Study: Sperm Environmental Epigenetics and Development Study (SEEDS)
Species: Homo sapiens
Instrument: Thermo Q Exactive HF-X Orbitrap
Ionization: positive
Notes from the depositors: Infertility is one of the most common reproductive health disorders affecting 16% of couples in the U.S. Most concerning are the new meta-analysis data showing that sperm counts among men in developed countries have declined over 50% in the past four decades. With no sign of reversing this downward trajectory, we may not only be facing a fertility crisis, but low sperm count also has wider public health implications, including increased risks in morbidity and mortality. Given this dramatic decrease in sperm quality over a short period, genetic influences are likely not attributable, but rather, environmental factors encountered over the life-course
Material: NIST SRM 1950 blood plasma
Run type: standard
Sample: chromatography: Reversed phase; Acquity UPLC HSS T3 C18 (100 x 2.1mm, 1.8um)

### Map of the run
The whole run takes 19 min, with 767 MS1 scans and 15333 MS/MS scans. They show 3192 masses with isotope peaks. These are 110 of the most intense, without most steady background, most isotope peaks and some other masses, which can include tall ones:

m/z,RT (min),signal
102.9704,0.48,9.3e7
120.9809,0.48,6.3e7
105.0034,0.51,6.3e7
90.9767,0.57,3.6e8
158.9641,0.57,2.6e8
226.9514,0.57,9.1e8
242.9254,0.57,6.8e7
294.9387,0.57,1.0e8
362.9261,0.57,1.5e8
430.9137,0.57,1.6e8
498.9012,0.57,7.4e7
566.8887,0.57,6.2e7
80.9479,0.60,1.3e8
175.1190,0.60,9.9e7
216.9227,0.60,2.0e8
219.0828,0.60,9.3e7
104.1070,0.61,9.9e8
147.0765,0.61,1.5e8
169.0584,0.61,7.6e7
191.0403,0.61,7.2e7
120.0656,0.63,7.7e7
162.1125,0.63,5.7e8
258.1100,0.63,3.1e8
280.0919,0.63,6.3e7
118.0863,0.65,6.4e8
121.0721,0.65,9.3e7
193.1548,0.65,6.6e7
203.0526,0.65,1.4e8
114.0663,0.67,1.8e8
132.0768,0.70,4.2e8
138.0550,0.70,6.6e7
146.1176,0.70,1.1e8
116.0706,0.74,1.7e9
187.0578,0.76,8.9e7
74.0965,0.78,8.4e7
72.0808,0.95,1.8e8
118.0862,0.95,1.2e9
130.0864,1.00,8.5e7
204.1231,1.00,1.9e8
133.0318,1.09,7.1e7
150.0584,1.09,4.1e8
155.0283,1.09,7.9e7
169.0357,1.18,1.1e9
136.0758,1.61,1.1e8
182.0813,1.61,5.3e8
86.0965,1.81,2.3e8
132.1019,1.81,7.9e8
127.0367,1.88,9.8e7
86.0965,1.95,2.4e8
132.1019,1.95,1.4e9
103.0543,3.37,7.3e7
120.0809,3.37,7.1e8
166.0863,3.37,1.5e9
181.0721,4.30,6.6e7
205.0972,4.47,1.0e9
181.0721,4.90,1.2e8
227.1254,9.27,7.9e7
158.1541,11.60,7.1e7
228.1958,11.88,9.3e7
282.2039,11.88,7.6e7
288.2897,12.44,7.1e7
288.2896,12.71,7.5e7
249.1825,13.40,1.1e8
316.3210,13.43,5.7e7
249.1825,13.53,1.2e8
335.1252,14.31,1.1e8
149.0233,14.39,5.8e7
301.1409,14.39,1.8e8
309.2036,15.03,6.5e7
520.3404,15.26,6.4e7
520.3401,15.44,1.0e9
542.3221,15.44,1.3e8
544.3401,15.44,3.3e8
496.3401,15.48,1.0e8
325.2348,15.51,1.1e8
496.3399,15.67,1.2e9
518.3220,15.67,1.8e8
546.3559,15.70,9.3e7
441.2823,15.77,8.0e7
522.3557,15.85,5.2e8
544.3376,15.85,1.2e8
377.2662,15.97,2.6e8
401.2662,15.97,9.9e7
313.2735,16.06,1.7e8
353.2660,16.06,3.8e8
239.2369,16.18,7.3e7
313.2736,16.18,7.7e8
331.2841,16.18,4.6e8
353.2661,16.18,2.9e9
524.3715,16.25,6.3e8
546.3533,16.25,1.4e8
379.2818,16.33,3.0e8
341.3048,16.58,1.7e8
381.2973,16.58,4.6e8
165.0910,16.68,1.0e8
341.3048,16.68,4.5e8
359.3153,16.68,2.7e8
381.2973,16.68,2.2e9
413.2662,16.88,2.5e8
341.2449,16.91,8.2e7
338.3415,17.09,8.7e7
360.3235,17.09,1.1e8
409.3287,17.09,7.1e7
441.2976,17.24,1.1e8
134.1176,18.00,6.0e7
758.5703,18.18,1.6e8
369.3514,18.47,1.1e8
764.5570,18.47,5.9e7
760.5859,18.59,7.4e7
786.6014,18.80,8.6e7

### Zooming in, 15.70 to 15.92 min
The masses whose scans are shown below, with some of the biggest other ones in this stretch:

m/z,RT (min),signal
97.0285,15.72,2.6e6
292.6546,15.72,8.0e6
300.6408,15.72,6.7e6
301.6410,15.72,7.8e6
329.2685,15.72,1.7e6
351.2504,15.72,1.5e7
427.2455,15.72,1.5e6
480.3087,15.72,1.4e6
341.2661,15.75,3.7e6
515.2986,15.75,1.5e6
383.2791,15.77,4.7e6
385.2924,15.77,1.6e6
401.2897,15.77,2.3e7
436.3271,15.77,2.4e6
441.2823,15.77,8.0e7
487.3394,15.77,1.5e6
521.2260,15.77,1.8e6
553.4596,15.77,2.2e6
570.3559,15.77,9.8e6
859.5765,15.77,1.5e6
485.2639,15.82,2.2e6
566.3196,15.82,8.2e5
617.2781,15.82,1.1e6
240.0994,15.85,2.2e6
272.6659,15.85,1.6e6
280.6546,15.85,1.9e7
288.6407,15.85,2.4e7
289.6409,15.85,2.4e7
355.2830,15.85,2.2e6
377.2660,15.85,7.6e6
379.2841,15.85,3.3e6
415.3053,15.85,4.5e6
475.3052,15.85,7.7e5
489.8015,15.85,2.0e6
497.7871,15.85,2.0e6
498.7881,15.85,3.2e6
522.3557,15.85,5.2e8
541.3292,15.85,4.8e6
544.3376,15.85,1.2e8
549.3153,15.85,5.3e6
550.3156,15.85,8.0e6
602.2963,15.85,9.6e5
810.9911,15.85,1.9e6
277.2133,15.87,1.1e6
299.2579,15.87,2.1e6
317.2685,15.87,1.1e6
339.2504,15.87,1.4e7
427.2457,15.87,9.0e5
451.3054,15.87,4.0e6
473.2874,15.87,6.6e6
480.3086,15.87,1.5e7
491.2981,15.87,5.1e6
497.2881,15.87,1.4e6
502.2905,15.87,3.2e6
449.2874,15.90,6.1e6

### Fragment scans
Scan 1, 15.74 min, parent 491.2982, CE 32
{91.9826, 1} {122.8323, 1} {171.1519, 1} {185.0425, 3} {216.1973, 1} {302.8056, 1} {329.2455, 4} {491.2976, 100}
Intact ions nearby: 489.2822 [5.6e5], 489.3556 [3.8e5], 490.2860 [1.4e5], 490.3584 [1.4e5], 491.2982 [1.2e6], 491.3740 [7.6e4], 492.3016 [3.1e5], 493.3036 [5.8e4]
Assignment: Ion formula probably C26H44NaO7+. A better scan would help confirm this.
Assigned peaks: 185.0425: C6H10NaO5+; 329.2455: C20H34NaO2+; 491.2976: precursor

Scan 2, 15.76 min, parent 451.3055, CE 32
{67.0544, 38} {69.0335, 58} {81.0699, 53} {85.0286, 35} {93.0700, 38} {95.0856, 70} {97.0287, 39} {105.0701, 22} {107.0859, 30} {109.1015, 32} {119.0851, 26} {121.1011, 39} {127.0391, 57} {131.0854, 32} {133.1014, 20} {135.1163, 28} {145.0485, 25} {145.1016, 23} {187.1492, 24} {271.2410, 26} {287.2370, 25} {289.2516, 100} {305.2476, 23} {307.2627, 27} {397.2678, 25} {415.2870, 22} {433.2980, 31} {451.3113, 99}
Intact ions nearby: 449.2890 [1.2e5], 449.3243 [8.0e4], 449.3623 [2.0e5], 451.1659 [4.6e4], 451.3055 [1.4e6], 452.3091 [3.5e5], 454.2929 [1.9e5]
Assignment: Precursor loses C6H10O4 to 305.2476. Low-mass fragments fit 145.1016 C11H13+, 133.1014 C10H13+, 131.0854 C10H11+, 127.0391 C6H7O3+, 121.1011 C9H13+, 119.0851 C9H11+, 109.1015 C8H13+, 107.0859 C8H11+, 105.0701 C8H9+, 97.0287 C5H5O2+, 95.0856 C7H11+, 93.0700 C7H9+, 85.0286 C4H5O2+, 81.0699 C6H9+, 69.0335 C4H5O+, 67.0544 C5H7+. Formula: undetermined. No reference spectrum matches.

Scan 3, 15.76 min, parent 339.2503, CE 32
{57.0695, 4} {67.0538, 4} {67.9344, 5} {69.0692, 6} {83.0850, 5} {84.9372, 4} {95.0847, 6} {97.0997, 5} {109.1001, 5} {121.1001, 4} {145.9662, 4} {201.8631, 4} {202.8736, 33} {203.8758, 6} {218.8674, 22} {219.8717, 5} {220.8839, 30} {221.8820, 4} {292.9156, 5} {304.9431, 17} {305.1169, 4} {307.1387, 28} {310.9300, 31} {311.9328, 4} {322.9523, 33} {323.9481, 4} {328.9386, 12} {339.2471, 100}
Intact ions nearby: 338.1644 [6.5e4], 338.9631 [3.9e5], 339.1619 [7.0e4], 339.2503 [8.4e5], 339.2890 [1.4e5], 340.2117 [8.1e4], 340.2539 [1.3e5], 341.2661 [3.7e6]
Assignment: Low-mass fragments fit 67.0538 C5H7+, 57.0695 C4H9+. Formula: undetermined. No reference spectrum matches.

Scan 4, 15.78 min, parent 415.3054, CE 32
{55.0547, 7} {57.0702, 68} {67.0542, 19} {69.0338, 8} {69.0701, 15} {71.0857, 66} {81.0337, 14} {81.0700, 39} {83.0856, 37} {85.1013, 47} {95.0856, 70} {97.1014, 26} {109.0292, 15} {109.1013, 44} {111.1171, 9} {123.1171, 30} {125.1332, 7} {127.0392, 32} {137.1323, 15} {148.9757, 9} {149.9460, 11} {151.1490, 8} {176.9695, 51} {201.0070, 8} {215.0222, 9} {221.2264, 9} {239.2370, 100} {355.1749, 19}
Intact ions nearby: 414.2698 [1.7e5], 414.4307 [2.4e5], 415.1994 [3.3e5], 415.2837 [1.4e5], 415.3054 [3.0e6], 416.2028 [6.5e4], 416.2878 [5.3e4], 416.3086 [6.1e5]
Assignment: Tentative formulas, best first: C23H43O6+, score 0.84. The first would be C23H42O6 as [M+H]+. Under C23H43O6+: fragments: 239.2370 C16H31O+, 221.2264 C16H29+, 151.1490 C11H19+, 137.1323 C10H17+, 127.0392 C6H7O3+, 125.1332 C9H17+, 123.1171 C9H15+, 111.1171 C8H15+, 109.1013 C8H13+, 109.0292 C6H5O2+, 97.1014 C7H13+, 95.0856 C7H11+, 85.1013 C6H13+, 83.0856 C6H11+, 81.0700 C6H9+, 81.0337 C5H5O+, 71.0857 C5H11+, 69.0701 C5H9+, 69.0338 C4H5O+, 67.0542 C5H7+, 57.0702 C4H9+, 55.0547 C4H7+. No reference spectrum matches.

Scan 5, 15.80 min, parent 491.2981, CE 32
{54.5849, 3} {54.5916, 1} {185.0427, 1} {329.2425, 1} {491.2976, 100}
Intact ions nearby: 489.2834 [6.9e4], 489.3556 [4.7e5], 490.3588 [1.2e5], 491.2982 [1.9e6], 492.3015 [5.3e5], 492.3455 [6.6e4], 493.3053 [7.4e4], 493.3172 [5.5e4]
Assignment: Ion formula probably C26H44NaO7+.

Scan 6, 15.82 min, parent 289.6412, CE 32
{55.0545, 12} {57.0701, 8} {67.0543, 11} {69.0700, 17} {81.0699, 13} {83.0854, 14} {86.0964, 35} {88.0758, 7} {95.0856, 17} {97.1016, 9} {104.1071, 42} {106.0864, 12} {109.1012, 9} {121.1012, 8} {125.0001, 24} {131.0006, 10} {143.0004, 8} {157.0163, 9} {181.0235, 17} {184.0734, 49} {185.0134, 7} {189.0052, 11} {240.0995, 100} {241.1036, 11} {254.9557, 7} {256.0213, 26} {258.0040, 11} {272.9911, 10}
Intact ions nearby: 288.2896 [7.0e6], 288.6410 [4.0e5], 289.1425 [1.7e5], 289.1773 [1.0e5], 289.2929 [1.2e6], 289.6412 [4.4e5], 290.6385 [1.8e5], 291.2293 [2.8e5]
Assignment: Low-mass fragments fit 88.0758 C4H10NO+, 86.0964 C5H12N+, 83.0854 C6H11+, 81.0699 C6H9+, 69.0700 C5H9+, 67.0543 C5H7+, 57.0701 C4H9+, 55.0545 C4H7+. Formula: undetermined. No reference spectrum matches. The spectrum may be mixed.

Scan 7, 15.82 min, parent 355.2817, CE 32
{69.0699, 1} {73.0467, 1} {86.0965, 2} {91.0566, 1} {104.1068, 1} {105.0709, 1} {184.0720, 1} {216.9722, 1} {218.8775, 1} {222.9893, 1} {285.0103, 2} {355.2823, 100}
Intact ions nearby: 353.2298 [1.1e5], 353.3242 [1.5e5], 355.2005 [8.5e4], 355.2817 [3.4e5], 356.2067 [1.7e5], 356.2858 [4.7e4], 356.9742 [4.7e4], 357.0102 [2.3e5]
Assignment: Likely siloxane background ion. A better scan would help confirm this.

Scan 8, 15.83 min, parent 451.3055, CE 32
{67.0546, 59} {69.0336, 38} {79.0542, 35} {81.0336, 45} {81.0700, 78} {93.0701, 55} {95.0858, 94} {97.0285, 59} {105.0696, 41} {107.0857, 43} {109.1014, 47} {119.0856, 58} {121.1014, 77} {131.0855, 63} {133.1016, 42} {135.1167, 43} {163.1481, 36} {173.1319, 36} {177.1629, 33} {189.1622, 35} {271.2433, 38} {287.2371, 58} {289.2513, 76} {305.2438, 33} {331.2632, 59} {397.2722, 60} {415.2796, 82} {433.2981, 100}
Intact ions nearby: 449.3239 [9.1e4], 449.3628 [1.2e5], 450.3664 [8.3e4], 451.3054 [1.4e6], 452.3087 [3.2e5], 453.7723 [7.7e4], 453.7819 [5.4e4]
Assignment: Precursor loses C6H12O6 to 271.2433. Low-mass fragments fit 163.1481 C12H19+, 135.1167 C10H15+, 133.1016 C10H13+, 131.0855 C10H11+, 121.1014 C9H13+, 119.0856 C9H11+, 109.1014 C8H13+, 107.0857 C8H11+, 105.0696 C8H9+, 97.0285 C5H5O2+, 95.0858 C7H11+, 93.0701 C7H9+, 81.0700 C6H9+, 81.0336 C5H5O+, 79.0542 C6H7+, 69.0336 C4H5O+, 67.0546 C5H7+. Formula: undetermined. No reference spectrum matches.

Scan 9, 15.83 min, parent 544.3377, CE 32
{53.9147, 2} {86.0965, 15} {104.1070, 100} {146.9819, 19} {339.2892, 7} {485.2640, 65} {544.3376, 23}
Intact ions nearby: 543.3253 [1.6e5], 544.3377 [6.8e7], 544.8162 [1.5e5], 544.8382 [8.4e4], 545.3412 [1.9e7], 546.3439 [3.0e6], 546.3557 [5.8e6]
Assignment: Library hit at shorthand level: LPC 18:1 | C26H52NO7P | [M+Na]+. Double-bond position and branching are not determined.
Assigned peaks: 86.0965: C5H12N+; 104.1070: C5H14NO+; 146.9819: C2H5NaO4P+; 339.2892: C21H39O3+; 485.2640: C23H43NaO7P+ (loss of C3H9N); 544.3376: precursor

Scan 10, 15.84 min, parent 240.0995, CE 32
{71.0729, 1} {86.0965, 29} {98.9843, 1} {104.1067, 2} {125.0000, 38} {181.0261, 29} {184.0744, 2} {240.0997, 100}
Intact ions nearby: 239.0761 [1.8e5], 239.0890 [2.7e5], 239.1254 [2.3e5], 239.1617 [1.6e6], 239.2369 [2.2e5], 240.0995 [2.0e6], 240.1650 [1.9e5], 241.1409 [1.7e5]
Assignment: Tentatively C[N+](C)(C)CCOP(=O)(O)OCCC=O or a related isomer (C8H19NO5P, [M]+).
Assigned peaks: 86.0965: C5H12N+; 104.1067: C5H14NO+; 125.0000: C2H6O4P+; 181.0261: C5H10O5P+ (loss of C3H9N); 184.0744: C5H15NO4P+ (loss of C3H4O); 240.0997: precursor

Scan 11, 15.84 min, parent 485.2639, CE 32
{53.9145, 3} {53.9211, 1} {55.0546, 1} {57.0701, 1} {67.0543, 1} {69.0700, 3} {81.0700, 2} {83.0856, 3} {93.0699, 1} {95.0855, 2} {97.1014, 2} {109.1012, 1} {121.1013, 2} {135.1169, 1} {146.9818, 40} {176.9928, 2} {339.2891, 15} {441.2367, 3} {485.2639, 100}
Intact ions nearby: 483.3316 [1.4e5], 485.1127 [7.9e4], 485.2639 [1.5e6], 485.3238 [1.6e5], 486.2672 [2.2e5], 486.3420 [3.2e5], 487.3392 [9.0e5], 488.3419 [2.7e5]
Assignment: Comes out with scan 9, which has this ion among its fragments, so it may be a piece formed before the scan. Without that clue: Ion formula probably C23H43NaO7P+.
Assigned peaks: 69.0700: C5H9+; 81.0700: C6H9+; 83.0856: C6H11+; 95.0855: C7H11+; 97.1014: C7H13+; 121.1013: C9H13+; 146.9818: C2H5NaO4P+; 176.9928: C3H7NaO5P+; 339.2891: C21H39O3+; 441.2367: C21H39NaO6P+ (loss of C2H4O); 485.2639: precursor
Possible structures for C23H43O7P [M+Na]+ (probability): CCCCCCCCC=CCCCCCCCC(=O)OCC(O)COP1(=O)OCCO1 (in silico) (0.13); not listed (0.87)

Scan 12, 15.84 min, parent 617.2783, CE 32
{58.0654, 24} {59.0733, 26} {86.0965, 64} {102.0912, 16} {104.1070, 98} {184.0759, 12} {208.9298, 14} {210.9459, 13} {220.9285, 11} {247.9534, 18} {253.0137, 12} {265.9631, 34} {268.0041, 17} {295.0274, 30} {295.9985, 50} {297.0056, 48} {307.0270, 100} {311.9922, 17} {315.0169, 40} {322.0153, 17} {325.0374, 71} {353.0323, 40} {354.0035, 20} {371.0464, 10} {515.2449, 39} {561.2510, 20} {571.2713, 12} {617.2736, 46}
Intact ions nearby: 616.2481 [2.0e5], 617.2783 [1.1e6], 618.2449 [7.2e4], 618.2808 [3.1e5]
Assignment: Low-mass fragments fit 104.1070 C5H14NO+, 102.0912 C5H12NO+, 86.0965 C5H12N+, 58.0654 C3H8N+. Possible markers: 104.1070 (choline). Formula: undetermined. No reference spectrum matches.

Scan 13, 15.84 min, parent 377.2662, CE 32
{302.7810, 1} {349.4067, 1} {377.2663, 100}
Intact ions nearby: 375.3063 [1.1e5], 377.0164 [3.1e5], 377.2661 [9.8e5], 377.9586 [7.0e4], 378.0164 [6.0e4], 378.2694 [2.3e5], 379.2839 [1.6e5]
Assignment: Composition C21H38NaO4+; not identified further. Another ion of the same compound would help confirm this.

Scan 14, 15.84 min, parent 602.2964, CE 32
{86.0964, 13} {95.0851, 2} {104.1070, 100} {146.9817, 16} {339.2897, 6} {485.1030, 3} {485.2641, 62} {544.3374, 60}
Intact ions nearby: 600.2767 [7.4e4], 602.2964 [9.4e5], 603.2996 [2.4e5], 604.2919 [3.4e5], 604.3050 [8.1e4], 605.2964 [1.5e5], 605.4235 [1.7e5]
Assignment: Low-mass fragments fit 104.1070 C5H14NO+, 86.0964 C5H12N+. Possible markers: 104.1070 (choline). Formula: undetermined. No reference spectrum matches.

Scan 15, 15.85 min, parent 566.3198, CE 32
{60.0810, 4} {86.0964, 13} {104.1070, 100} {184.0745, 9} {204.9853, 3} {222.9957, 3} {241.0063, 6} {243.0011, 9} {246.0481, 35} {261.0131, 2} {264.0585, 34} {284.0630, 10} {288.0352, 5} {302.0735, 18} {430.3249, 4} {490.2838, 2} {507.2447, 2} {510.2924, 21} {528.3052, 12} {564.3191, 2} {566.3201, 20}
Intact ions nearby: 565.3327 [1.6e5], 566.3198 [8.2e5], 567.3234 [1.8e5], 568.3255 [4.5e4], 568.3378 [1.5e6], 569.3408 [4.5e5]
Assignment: Elutes with scan 9, and together they fit one molecule, C26H52NO7P, as [M+Na]+ there and [M+2Na-H]+ here. Going by this scan only: Low-mass fragments fit 104.1070 C5H14NO+, 86.0964 C5H12N+. Possible markers: 104.1070 (choline). Formula: undetermined. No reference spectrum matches.

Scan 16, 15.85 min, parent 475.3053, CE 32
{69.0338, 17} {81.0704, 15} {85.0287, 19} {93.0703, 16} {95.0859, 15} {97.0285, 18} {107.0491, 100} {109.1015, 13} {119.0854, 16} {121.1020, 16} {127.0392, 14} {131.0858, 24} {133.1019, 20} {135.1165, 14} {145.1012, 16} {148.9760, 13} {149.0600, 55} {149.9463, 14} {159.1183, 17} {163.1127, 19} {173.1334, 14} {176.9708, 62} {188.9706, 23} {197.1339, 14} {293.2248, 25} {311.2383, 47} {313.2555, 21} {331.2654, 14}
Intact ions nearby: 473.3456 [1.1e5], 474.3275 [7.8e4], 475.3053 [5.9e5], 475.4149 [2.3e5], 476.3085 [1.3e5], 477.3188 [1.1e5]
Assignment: Low-mass fragments fit 145.1012 C11H13+, 135.1165 C10H15+, 131.0858 C10H11+, 127.0392 C6H7O3+, 119.0854 C9H11+, 109.1015 C8H13+, 107.0491 C7H7O+, 97.0285 C5H5O2+, 95.0859 C7H11+, 93.0703 C7H9+, 85.0287 C4H5O2+, 81.0704 C6H9+, 69.0338 C4H5O+. Formula: undetermined. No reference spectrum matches.

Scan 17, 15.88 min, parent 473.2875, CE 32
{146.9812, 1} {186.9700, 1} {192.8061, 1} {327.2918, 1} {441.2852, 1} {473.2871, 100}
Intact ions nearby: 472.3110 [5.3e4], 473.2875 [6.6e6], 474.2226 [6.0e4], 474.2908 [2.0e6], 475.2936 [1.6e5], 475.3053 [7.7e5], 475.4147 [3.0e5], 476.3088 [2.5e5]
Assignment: Ion formula probably C26H42NaO6+. Another ion of the same compound would help confirm this.

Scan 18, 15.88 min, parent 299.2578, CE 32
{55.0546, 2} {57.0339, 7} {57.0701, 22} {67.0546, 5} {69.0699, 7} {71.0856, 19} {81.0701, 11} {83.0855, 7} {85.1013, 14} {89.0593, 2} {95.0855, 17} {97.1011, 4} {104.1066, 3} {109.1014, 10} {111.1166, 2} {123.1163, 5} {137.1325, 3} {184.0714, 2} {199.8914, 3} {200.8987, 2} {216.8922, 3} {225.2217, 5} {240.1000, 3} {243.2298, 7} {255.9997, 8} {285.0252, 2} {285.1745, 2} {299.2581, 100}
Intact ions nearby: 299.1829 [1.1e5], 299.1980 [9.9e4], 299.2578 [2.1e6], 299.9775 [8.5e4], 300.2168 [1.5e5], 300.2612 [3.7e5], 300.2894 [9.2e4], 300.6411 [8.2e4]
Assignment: Tentatively the lipid MG 15:0 (C18H36O4, [M+H-H2O]+).
Assigned peaks: 55.0546: C4H7+; 57.0339: C3H5O+; 57.0701: C4H9+; 67.0546: C5H7+; 69.0699: C5H9+; 71.0856: C5H11+; 81.0701: C6H9+; 83.0855: C6H11+; 85.1013: C6H13+; 95.0855: C7H11+; 97.1011: C7H13+; 109.1014: C8H13+; 111.1166: C8H15+; 123.1163: C9H15+; 137.1325: C10H17+; 225.2217: C15H29O+ (loss of C3H6O2); 299.2581: precursor

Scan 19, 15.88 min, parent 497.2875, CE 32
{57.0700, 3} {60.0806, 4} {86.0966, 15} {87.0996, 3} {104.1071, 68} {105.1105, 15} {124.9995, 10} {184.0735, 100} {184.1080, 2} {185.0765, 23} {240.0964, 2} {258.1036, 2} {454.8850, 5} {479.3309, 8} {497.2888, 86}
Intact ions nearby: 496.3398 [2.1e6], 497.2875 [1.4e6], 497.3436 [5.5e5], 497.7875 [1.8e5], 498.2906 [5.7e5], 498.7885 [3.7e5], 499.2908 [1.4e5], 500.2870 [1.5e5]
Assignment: Low-mass fragments fit 104.1071 C5H14NO+, 86.0966 C5H12N+. Possible markers: 104.1071 (choline). Formula: undetermined. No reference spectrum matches.

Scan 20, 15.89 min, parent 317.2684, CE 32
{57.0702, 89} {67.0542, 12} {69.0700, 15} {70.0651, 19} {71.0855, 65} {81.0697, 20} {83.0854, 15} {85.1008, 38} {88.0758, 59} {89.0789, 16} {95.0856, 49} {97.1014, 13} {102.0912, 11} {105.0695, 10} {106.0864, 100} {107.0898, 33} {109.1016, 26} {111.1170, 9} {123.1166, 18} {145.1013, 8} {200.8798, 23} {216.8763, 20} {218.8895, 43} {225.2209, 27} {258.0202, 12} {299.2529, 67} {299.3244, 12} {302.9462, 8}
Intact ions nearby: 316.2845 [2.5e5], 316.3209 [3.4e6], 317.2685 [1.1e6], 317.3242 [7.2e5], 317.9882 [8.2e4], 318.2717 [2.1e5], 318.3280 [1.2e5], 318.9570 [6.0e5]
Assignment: Appears at about the same time as scan 18, and the two masses fit one molecule, C18H36O4, as [M+H-H2O]+ there and [M+H]+ here. From this scan alone: Low-mass fragments fit 111.1170 C8H15+, 109.1016 C8H13+, 106.0864 C4H12NO2+, 105.0695 C8H9+, 102.0912 C5H12NO+, 97.1014 C7H13+, 95.0856 C7H11+, 88.0758 C4H10NO+, 85.1008 C6H13+, 83.0854 C6H11+, 81.0697 C6H9+, 71.0855 C5H11+, 70.0651 C4H8N+, 69.0700 C5H9+, 67.0542 C5H7+, 57.0702 C4H9+. Possible markers: 70.0651 (proline immonium). Formula: undetermined. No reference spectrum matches.

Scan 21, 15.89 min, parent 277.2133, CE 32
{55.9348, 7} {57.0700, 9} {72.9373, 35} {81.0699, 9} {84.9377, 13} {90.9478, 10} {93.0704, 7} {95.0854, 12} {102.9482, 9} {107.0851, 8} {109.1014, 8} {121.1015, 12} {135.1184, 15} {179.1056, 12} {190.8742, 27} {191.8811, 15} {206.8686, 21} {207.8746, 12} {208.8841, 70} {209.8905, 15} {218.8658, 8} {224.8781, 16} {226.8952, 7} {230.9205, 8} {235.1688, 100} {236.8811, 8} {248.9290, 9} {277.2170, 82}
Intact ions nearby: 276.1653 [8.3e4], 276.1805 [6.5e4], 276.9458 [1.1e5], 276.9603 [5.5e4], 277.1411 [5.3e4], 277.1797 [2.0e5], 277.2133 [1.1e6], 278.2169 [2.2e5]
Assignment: Ion formula probably C18H29O2+.

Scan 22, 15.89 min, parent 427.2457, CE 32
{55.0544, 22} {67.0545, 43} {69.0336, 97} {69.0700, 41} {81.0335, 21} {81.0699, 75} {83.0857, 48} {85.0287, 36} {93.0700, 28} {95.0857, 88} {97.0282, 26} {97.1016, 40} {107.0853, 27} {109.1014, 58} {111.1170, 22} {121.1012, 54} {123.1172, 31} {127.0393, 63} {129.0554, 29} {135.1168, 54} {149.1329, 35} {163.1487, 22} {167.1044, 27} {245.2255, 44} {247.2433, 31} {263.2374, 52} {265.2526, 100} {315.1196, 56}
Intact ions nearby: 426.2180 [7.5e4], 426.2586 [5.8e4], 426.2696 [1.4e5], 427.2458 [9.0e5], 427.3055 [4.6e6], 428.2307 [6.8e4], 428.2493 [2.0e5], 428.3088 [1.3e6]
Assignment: Tentative formulas, best first: C19H40O8P+, score 0.66; C24H36NaO5+, score 0.18. The first would be C19H39O8P as [M+H]+. Under C19H40O8P+: fragments: 315.1196 C11H24O8P+, 265.2526 C18H33O+, 263.2374 C18H31O+, 163.1487 C12H19+, 149.1329 C11H17+, 135.1168 C10H15+, 129.0554 C6H9O3+, 127.0393 C6H7O3+, 123.1172 C9H15+, 121.1012 C9H13+, 111.1170 C8H15+, 109.1014 C8H13+, 107.0853 C8H11+, 97.1016 C7H13+, 97.0282 C5H5O2+, 95.0857 C7H11+, 93.0700 C7H9+, 85.0287 C4H5O2+, 83.0857 C6H11+, 81.0699 C6H9+, 81.0335 C5H5O+, 69.0700 C5H9+, 69.0336 C4H5O+, 67.0545 C5H7+, 55.0544 C4H7+. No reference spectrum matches. The spectrum may be mixed.

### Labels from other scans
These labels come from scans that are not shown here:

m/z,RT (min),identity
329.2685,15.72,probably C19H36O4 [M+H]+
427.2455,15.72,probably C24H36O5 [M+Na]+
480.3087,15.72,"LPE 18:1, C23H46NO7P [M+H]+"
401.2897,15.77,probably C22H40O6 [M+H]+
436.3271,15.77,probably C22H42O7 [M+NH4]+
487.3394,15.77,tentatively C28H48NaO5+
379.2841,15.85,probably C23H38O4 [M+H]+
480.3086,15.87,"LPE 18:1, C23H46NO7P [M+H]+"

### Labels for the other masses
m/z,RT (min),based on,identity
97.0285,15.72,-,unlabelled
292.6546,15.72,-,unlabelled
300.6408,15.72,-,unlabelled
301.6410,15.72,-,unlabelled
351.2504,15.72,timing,probably [M+Na]+ of the molecule that gives 329.2685 (C19H36O4)
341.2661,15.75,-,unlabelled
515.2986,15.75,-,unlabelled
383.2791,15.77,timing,probably [M+H-H2O]+ of the molecule that gives 401.2897 (C22H40O6)
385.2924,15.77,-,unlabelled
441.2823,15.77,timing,probably [M+Na]+ of the molecule that gives 436.3271 (C22H42O7)
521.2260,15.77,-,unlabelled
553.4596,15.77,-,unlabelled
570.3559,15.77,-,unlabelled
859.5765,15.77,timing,probably [2M+Na]+ of the molecule that gives 436.3271 (C22H42O7)
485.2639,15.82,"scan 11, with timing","C23H43NaO7P+, probably an in-source fragment of the molecule that gives 544.3376 (putatively LPC 18:1)"
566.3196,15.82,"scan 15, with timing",probably [M+2Na-H]+ of the molecule that gives 544.3376 (putatively LPC 18:1)
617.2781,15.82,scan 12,unlabelled
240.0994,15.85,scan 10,"tentatively C[N+](C)(C)CCOP(=O)(O)OCCC=O or an isomer, C8H19NO5P [M]+"
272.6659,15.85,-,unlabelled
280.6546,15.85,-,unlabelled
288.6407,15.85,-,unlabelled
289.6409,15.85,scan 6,unlabelled
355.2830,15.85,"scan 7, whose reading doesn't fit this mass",unlabelled
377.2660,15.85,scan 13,probably C21H38NaO4+
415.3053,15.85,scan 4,unlabelled
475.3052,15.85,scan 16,unlabelled
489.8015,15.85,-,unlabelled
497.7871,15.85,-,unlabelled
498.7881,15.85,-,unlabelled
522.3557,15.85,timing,probably [M+H]+ of the molecule that gives 544.3376 (putatively LPC 18:1)
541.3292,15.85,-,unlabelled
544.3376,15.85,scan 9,"putatively LPC 18:1, C26H52NO7P [M+Na]+"
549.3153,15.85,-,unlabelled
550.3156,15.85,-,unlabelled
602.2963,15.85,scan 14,unlabelled
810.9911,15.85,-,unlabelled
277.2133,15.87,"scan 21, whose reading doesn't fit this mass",unlabelled
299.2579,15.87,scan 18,"tentatively MG 15:0, C18H36O4 [M+H-H2O]+"
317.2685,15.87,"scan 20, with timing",probably [M+H]+ of the molecule that gives 299.2579 (tentatively MG 15:0)
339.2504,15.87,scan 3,unlabelled
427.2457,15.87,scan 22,unlabelled
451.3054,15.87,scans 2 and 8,unlabelled
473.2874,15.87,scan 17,tentatively C26H42NaO6+
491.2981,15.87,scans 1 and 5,tentatively C26H44NaO7+
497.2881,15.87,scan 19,unlabelled
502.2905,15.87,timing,probably [M+Na]+ of the molecule that gives 480.3086 (LPE 18:1)
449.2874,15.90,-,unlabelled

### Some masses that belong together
- At 15.72 min, 2 masses probably come from one molecule, C19H36O4: 329.2685 [M+H]+ and 351.2504 [M+Na]+.
- At 15.77 min, 2 masses probably come from one molecule, C22H40O6: 401.2897 [M+H]+ and 383.2791 [M+H-H2O]+.
- At 15.77 min, 3 masses probably come from one molecule, C22H42O7: 436.3271 [M+NH4]+, 441.2823 [M+Na]+ and 859.5765 [2M+Na]+.
- At 15.85 min, 4 masses probably come from one molecule, putatively LPC 18:1 (C26H52NO7P): 544.3376 [M+Na]+, 522.3557 [M+H]+, 566.3196 [M+2Na-H]+ and 485.2639 fragment.
- At 15.87 min, 2 masses probably come from one molecule, LPE 18:1 (C23H46NO7P): 480.3086 [M+H]+ and 502.2905 [M+Na]+.
- At 15.87 min, 2 masses probably come from one molecule, tentatively MG 15:0 (C18H36O4): 299.2579 [M+H-H2O]+ and 317.2685 [M+H]+.